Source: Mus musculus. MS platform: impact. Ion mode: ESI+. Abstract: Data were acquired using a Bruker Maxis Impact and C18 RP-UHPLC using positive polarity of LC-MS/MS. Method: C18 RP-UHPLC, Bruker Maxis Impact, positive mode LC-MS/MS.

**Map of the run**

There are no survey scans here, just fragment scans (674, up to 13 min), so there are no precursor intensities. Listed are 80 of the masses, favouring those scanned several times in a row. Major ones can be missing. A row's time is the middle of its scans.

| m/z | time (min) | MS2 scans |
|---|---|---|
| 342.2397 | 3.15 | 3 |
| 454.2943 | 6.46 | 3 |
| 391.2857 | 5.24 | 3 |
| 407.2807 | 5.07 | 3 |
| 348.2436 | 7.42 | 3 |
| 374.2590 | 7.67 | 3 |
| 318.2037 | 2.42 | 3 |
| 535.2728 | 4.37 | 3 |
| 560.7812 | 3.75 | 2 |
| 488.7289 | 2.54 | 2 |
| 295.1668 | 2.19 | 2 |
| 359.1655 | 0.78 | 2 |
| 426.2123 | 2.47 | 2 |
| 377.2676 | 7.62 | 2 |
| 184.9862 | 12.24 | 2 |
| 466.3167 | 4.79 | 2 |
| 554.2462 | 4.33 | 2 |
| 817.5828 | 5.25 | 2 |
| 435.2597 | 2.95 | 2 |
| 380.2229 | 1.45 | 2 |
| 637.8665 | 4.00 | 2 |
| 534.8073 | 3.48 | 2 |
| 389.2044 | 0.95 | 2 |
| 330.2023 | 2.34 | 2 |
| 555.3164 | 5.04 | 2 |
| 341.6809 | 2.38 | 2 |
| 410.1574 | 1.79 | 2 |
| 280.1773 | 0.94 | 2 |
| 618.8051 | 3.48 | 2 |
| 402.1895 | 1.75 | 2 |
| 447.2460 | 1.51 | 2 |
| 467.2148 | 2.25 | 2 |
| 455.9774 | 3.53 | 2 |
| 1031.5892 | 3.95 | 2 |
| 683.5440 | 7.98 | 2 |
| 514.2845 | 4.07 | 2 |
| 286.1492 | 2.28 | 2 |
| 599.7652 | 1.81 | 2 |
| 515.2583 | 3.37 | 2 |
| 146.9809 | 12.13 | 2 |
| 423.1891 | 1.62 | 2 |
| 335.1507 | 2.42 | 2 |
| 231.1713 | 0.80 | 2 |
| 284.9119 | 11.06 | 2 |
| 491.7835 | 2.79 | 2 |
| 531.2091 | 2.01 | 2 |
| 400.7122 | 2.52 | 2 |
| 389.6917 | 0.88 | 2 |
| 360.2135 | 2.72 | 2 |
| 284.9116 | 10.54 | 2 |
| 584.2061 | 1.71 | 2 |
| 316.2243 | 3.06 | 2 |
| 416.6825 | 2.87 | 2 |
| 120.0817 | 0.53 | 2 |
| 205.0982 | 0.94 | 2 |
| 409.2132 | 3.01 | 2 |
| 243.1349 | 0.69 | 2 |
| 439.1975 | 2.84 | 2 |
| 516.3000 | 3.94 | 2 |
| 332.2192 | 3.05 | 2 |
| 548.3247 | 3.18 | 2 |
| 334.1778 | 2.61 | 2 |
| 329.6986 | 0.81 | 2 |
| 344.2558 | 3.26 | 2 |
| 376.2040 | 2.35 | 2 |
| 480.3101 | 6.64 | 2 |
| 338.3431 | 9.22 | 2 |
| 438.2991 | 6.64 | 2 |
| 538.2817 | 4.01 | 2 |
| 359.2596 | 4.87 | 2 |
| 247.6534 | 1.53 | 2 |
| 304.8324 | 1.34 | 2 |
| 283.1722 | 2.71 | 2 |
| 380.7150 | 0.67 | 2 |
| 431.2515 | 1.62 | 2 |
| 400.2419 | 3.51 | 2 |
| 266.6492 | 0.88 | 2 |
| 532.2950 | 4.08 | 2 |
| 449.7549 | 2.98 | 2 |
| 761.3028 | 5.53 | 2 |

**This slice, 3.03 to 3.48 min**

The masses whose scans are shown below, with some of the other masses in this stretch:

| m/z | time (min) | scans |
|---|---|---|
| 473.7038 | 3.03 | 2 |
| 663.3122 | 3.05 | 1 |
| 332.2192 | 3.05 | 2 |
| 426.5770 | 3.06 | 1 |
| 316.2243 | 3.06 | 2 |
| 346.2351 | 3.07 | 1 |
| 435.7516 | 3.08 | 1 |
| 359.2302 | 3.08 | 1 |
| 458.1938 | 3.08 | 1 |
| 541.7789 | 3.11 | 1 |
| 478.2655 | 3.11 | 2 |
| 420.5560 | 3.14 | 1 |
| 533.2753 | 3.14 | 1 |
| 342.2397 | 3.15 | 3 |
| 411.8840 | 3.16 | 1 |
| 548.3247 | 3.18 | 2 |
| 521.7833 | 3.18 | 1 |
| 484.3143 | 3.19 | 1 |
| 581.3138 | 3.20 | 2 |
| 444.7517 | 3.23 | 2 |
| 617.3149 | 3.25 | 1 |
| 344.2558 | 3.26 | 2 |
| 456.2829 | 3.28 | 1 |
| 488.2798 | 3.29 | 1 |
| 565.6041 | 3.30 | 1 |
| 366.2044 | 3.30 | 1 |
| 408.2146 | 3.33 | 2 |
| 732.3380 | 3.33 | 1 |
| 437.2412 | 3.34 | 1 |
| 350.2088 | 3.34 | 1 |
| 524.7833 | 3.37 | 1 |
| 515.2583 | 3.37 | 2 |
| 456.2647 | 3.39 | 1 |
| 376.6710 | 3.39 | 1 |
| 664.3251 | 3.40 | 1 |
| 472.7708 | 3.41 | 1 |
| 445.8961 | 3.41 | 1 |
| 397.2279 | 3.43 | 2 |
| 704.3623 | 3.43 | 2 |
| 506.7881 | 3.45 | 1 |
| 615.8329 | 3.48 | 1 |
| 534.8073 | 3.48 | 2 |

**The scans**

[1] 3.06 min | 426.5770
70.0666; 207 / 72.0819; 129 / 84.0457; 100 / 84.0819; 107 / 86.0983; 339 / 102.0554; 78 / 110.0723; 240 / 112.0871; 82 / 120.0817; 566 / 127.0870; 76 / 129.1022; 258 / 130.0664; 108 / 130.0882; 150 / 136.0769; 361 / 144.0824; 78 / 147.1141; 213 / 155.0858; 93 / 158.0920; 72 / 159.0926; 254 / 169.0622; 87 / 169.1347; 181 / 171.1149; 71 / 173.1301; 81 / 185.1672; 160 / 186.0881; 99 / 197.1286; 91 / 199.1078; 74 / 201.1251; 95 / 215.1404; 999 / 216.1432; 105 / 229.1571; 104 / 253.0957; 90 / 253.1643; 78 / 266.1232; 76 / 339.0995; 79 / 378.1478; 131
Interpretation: By mass alone: 169.1347 C9H17N2O+, 159.0926 C10H11N2+, 155.0858 C12H11+, 144.0824 C10H10N+, 130.0664 C9H8N+, 112.0871 C5H10N3+, 102.0554 C4H8NO2+, 84.0819 C5H10N+, 84.0457 C4H6NO+, 72.0819 C4H10N+. Often a marker: 159.0926 (tryptophan immonium); isomers are possible.

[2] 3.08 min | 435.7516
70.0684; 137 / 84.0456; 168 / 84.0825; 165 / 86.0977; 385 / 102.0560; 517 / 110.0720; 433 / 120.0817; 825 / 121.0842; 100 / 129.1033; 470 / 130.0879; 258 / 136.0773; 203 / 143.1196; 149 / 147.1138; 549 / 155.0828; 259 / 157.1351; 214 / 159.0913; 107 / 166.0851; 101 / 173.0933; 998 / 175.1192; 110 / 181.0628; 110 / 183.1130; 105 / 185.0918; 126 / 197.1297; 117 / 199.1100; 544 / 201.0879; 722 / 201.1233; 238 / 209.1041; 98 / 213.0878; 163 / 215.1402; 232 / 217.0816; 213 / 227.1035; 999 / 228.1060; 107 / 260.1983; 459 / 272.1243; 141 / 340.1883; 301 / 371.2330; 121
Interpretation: By mass alone: 157.1351 C8H17N2O+, 147.1138 C6H15N2O2+, 102.0560 C4H8NO2+, 86.0977 C5H12N+, 84.0456 C4H6NO+. Often a marker: 86.0977 (leucine or isoleucine immonium), 84.0456 (glutamate or glutamine fragment); isomers are possible.

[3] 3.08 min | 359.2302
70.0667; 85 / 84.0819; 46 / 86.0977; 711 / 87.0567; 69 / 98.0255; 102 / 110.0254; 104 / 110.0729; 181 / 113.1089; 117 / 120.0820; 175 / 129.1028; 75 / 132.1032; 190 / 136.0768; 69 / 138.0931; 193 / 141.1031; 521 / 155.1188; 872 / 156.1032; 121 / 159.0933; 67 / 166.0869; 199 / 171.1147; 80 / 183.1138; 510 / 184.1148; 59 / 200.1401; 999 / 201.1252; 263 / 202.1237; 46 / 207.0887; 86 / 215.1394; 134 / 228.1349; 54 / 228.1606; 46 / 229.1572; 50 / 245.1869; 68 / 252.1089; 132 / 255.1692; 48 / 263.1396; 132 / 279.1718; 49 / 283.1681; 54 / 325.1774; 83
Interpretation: Likely formula C16H30N4O5 ([M+H]+, ion C16H31N4O5+).
Peaks: m/z 84.0819 C5H10N+ | m/z 86.0977 C5H12N+ | m/z 87.0567 C3H7N2O+ | m/z 113.1089 C6H13N2+ | m/z 132.1032 C6H14NO2+ | m/z 138.0931 C8H12NO+ | m/z 141.1031 C7H13N2O+ | m/z 155.1188 C8H15N2O+ | m/z 156.1032 C8H14NO2+ | m/z 159.0933 C10H11N2+ | m/z 166.0869 C9H12NO2+ | m/z 171.1147 C8H15N2O2+ | m/z 183.1138 C9H15N2O2+ | m/z 200.1401 C9H18N3O2+ | m/z 201.1252 C9H17N2O3+ | m/z 202.1237 C13H16NO+ | m/z 215.1394 C10H19N2O3+ | m/z 228.1349 C10H18N3O3+ | m/z 228.1606 C12H22NO3+ | m/z 245.1869 C12H25N2O3+ | m/z 263.1396 C14H19N2O3+ | m/z 279.1718 C15H23N2O3+ | m/z 283.1681 C14H23N2O4+

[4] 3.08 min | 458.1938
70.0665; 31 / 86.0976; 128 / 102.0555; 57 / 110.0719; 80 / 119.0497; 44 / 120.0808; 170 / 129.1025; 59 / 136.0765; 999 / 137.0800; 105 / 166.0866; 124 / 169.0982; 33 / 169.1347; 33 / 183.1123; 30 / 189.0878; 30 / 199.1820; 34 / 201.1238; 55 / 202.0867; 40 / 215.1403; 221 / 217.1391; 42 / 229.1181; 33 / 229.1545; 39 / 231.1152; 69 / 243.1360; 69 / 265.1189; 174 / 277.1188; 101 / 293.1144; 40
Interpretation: Tentatively Tyr-Glu-Phe, NC(Cc1ccc(O)cc1)C(=O)NC(CCC(=O)O)C(=O)NC(Cc1ccccc1)C(=O)O or a related isomer (C23H27N3O7, [M+H]+).
Peaks: m/z 86.0976 C5H12N+ | m/z 102.0555 C4H8NO2+ | m/z 110.0719 C5H8N3+ | m/z 119.0497 C8H7O+ | m/z 166.0866 C9H12NO2+ | m/z 201.1238 C9H17N2O3+ | m/z 202.0867 C12H12NO2+ | m/z 215.1403 C10H19N2O3+ | m/z 231.1152 C13H15N2O2+ | m/z 243.1360 C11H19N2O4+ | m/z 265.1189 C13H17N2O4+ | m/z 277.1188 C14H17N2O4+ | m/z 293.1144 C14H17N2O5+

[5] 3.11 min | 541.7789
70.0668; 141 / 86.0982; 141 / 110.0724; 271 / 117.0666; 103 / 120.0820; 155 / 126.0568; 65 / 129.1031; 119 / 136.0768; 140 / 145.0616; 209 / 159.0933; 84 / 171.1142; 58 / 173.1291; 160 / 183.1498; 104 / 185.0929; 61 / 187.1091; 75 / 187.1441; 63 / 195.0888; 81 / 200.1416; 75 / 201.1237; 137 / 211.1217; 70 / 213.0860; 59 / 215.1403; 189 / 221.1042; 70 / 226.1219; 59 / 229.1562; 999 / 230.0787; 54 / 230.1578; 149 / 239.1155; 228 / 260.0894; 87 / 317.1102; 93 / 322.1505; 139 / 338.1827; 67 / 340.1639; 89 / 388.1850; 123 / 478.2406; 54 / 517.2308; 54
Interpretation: By mass alone: 145.0616 C5H9N2O3+, 117.0666 C4H9N2O2+.

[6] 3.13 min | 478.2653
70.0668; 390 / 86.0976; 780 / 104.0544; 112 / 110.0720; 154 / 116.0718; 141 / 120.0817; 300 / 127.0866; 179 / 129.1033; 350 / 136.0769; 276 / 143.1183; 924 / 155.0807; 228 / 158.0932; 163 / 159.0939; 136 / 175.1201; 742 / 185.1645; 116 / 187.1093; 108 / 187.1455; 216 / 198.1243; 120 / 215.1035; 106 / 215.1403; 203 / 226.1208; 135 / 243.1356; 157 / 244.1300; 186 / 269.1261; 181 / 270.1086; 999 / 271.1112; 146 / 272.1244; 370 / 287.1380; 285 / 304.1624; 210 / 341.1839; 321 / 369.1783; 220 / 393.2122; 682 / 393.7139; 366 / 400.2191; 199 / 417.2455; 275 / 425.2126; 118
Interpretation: Likely formula C21H37N5O6 ([M+Na]+, ion C21H37N5NaO6+). This ion alone may not settle the call.
Peaks: m/z 86.0976 C5H12N+ | m/z 110.0720 C5H8N3+ | m/z 116.0718 C5H10NO2+ | m/z 127.0866 C6H11N2O+ | m/z 143.1183 C7H15N2O+ | m/z 155.0807 C5H12N2NaO2+ | m/z 158.0932 C6H12N3O2+ | m/z 175.1201 C6H15N4O2+ | m/z 187.1455 C9H19N2O2+ | m/z 198.1243 C9H16N3O2+ | m/z 215.1035 C9H15N2O4+ | m/z 215.1403 C10H19N2O3+ | m/z 244.1300 C10H18N3O4+ | m/z 393.2122 C17H30N4NaO5+ | m/z 400.2191 C15H31N5NaO6+

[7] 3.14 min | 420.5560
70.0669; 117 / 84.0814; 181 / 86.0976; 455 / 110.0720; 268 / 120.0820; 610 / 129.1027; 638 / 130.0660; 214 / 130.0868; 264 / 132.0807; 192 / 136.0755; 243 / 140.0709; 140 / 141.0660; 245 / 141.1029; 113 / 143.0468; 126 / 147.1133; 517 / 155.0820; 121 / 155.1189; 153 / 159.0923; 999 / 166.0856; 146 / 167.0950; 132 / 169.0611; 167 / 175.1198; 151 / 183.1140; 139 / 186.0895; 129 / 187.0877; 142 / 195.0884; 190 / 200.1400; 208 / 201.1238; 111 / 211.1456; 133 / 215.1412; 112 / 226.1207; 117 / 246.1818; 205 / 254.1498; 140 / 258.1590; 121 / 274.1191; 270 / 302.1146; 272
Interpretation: By mass alone: 169.0611 C7H9N2O3+, 159.0923 C10H11N2+, 155.1189 C8H15N2O+, 147.1133 C6H15N2O2+, 141.0660 C6H9N2O2+, 132.0807 C9H10N+, 130.0660 C9H8N+, 86.0976 C5H12N+, 84.0814 C5H10N+. Often a marker: 159.0923 (tryptophan immonium), 130.0660 (indole methylene), 86.0976 (leucine or isoleucine immonium); isomers are possible.

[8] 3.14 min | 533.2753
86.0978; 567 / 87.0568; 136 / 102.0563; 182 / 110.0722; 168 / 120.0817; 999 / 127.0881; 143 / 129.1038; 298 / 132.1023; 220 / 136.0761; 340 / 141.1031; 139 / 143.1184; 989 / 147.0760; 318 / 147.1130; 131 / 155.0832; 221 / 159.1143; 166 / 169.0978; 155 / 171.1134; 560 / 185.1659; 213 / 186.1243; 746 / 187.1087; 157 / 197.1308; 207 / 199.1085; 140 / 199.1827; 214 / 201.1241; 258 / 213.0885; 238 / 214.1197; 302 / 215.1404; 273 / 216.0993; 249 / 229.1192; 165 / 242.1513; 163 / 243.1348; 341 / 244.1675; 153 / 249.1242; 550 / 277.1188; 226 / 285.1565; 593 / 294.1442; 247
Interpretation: Best ion formula, uncertain: C22H41N6O7S+.
Peaks: m/z 86.0978 C5H12N+ | m/z 102.0563 C4H8NO2+ | m/z 110.0722 C5H8N3+ | m/z 127.0881 C6H11N2O+ | m/z 132.1023 C6H14NO2+ | m/z 141.1031 C7H13N2O+ | m/z 143.1184 C7H15N2O+ | m/z 147.1130 C6H15N2O2+ | m/z 155.0832 C7H11N2O2+ | m/z 159.1143 C7H15N2O2+ | m/z 169.0978 C8H13N2O2+ | m/z 171.1134 C8H15N2O2+ | m/z 185.1659 C10H21N2O+ | m/z 186.1243 C8H16N3O2+ | m/z 187.1087 C8H15N2O3+ | m/z 199.1085 C9H15N2O3+ | m/z 199.1827 C11H23N2O+ | m/z 201.1241 C9H17N2O3+ | m/z 214.1197 C9H16N3O3+ | m/z 215.1404 C10H19N2O3+ | m/z 216.0993 C8H14N3O4+ | m/z 229.1192 C10H17N2O4+ | m/z 242.1513 C11H20N3O3+ | m/z 243.1348 C11H19N2O4+ | m/z 244.1675 C11H22N3O3+ | m/z 249.1242 C13H17N2O3+ | m/z 277.1188 C14H17N2O4+ | m/z 285.1565 C12H21N4O4+

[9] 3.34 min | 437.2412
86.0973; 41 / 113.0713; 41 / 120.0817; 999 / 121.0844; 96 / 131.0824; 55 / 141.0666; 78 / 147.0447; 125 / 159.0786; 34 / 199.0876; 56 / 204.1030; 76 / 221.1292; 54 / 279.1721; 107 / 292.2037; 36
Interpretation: Likely formula C21H32N4O6 ([M+H]+, ion C21H33N4O6+).
Peaks: m/z 86.0973 C5H12N+ | m/z 113.0713 C5H9N2O+ | m/z 131.0824 C5H11N2O2+ | m/z 141.0666 C6H9N2O2+ | m/z 147.0447 C9H7O2+ | m/z 199.0876 C12H11N2O+ | m/z 204.1030 C12H14NO2+ | m/z 221.1292 C12H17N2O2+ | m/z 279.1721 C15H23N2O3+

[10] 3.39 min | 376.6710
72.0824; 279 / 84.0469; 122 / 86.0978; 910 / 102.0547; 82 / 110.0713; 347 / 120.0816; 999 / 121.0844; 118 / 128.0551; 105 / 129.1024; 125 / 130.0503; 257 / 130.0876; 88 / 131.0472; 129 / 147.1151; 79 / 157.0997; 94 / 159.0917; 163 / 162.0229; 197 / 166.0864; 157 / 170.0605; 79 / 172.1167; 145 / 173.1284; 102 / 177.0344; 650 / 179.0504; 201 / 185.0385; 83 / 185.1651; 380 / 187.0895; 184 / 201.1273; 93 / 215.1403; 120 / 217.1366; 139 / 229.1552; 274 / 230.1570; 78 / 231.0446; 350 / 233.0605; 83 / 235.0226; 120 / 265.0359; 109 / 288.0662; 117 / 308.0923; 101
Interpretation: By mass alone: 159.0917 C10H11N2+, 130.0876 C6H12NO2+, 130.0503 C5H8NO3+, 110.0713 C5H8N3+, 102.0547 C4H8NO2+. Often a marker: 159.0917 (tryptophan immonium), 110.0713 (histidine immonium); isomers are possible.

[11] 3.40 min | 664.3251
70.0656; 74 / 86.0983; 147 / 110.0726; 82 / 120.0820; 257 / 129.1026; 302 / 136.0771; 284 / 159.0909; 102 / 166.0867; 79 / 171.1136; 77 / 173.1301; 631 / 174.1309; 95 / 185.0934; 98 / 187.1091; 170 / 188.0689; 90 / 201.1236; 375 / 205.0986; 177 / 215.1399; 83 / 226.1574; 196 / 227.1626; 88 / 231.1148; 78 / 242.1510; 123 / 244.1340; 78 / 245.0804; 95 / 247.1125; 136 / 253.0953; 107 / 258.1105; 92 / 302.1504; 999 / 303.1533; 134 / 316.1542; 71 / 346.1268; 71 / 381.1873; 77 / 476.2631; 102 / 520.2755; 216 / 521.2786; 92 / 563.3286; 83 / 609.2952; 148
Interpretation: By mass alone: 70.0656 C4H8N+.

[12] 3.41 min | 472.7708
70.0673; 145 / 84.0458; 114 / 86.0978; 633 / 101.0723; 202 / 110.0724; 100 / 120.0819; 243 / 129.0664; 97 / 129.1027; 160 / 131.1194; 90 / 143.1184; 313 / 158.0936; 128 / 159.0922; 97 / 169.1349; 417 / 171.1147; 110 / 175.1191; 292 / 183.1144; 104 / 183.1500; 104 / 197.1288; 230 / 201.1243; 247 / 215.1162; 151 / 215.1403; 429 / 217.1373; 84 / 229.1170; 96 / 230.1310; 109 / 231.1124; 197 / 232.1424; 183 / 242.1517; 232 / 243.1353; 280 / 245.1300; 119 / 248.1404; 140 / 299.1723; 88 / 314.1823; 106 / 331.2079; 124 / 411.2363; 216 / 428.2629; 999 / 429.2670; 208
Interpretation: By mass alone: 169.1349 C9H17N2O+, 159.0922 C10H11N2+, 131.1194 C6H15N2O+, 129.0664 C5H9N2O2+, 101.0723 C4H9N2O+.

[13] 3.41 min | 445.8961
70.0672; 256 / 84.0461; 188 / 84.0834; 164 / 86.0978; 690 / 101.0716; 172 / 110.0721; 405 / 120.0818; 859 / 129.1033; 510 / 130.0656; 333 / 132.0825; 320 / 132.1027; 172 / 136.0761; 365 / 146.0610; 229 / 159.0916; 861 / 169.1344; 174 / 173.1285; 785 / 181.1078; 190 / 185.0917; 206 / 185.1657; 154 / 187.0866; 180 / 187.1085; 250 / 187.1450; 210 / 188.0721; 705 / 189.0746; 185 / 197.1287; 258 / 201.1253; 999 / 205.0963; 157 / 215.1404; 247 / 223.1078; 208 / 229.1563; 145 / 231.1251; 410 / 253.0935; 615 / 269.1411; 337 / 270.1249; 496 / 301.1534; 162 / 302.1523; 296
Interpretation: By mass alone: 132.1027 C6H14NO2+, 130.0656 C9H8N+, 101.0716 C4H9N2O+, 86.0978 C5H12N+. Often a marker: 130.0656 (indole methylene), 86.0978 (leucine or isoleucine immonium); isomers are possible.

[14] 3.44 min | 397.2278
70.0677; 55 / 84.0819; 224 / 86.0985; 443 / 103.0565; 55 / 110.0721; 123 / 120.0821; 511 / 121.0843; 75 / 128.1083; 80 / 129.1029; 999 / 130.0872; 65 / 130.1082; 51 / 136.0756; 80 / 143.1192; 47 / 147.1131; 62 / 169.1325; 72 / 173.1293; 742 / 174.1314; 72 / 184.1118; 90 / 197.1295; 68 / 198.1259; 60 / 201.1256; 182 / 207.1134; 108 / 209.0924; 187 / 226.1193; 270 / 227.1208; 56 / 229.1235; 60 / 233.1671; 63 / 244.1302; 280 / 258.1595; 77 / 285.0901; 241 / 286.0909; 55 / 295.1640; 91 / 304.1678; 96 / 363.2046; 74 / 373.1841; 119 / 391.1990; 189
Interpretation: By mass alone: 147.1131 C6H15N2O2+, 130.0872 C6H12NO2+, 128.1083 C7H14NO+, 84.0819 C5H10N+. Often a marker: 84.0819 (lysine or pipecolate immonium); isomers are possible.

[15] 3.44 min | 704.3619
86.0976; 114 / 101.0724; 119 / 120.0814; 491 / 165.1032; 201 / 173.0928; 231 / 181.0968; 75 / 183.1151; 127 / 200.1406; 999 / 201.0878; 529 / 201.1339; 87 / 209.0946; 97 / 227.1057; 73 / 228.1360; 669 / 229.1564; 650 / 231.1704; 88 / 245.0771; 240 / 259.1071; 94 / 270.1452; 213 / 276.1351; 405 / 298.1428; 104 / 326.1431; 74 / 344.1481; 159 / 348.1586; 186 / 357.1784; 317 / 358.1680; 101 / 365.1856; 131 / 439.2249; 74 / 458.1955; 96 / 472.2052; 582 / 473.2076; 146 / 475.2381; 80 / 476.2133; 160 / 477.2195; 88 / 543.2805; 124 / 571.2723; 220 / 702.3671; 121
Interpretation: Likely formula C33H49N7O10 ([M+H]+, ion C33H50N7O10+).
Peaks: m/z 86.0976 C5H12N+ | m/z 101.0724 C4H9N2O+ | m/z 165.1032 C9H13N2O+ | m/z 173.0928 C7H13N2O3+ | m/z 200.1406 C9H18N3O2+ | m/z 201.0878 C8H13N2O4+ | m/z 227.1057 C11H11N6+ | m/z 228.1360 C10H18N3O3+ | m/z 229.1564 C11H21N2O3+ | m/z 245.0771 C9H13N2O6+ | m/z 270.1452 C12H20N3O4+ | m/z 276.1351 C14H18N3O3+ | m/z 439.2249 C25H31N2O5+ | m/z 458.1955 C23H28N3O7+ | m/z 472.2052 C19H30N5O9+ | m/z 476.2133 C17H30N7O9+ | m/z 477.2195 C19H33N4O10+ | m/z 543.2805 C23H39N6O9+

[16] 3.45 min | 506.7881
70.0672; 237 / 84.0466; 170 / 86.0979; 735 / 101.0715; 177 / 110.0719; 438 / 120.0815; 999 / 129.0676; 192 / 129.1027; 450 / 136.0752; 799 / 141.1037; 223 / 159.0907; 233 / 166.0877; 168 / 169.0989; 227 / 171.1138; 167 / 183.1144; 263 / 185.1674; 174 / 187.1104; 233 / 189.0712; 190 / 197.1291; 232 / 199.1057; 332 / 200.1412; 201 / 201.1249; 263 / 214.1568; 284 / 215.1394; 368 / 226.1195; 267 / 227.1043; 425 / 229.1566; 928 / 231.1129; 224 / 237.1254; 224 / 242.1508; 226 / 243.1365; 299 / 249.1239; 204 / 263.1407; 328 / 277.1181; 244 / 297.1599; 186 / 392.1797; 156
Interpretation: By mass alone: 166.0877 C9H12NO2+, 141.1037 C7H13N2O+, 101.0715 C4H9N2O+.

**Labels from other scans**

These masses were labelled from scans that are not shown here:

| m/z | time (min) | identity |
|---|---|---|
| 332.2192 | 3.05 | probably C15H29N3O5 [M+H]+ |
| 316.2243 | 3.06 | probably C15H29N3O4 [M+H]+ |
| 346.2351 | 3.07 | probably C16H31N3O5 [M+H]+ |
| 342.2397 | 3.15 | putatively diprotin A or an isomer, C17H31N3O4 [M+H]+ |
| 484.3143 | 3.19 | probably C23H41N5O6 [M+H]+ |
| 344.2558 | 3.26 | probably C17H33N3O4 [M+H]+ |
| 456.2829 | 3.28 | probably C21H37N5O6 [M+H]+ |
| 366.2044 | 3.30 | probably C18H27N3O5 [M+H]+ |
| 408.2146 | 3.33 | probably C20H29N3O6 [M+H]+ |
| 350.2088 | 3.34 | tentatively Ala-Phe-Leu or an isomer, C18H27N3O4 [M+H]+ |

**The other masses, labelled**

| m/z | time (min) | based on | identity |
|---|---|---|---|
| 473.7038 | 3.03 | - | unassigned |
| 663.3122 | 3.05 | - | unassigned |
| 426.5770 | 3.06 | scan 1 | unassigned |
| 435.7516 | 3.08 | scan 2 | unassigned |
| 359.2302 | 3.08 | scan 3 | probably C16H30N4O5 [M+H]+ |
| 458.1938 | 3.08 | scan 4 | tentatively Tyr-Glu-Phe or an isomer, C23H27N3O7 [M+H]+ |
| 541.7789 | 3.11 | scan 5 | unassigned |
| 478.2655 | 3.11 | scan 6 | probably C21H37N5O6 [M+Na]+ |
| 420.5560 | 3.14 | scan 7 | unassigned |
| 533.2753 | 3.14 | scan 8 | tentatively C22H41N6O7S+ |
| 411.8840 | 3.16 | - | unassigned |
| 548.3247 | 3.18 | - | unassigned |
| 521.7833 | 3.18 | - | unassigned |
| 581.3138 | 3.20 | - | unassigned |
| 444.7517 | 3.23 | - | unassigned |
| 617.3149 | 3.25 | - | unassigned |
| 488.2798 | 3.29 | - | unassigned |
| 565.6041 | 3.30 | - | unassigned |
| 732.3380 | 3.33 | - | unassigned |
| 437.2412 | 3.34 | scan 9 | probably C21H32N4O6 [M+H]+ |
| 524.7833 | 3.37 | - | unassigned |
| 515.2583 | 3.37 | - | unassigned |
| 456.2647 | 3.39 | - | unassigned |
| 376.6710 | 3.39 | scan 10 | unassigned |
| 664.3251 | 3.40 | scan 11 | unassigned |
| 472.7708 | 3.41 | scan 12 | unassigned |
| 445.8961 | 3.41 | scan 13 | unassigned |
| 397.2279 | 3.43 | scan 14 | unassigned |
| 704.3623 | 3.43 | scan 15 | probably C33H49N7O10 [M+H]+ |
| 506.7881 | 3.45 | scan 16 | unassigned |
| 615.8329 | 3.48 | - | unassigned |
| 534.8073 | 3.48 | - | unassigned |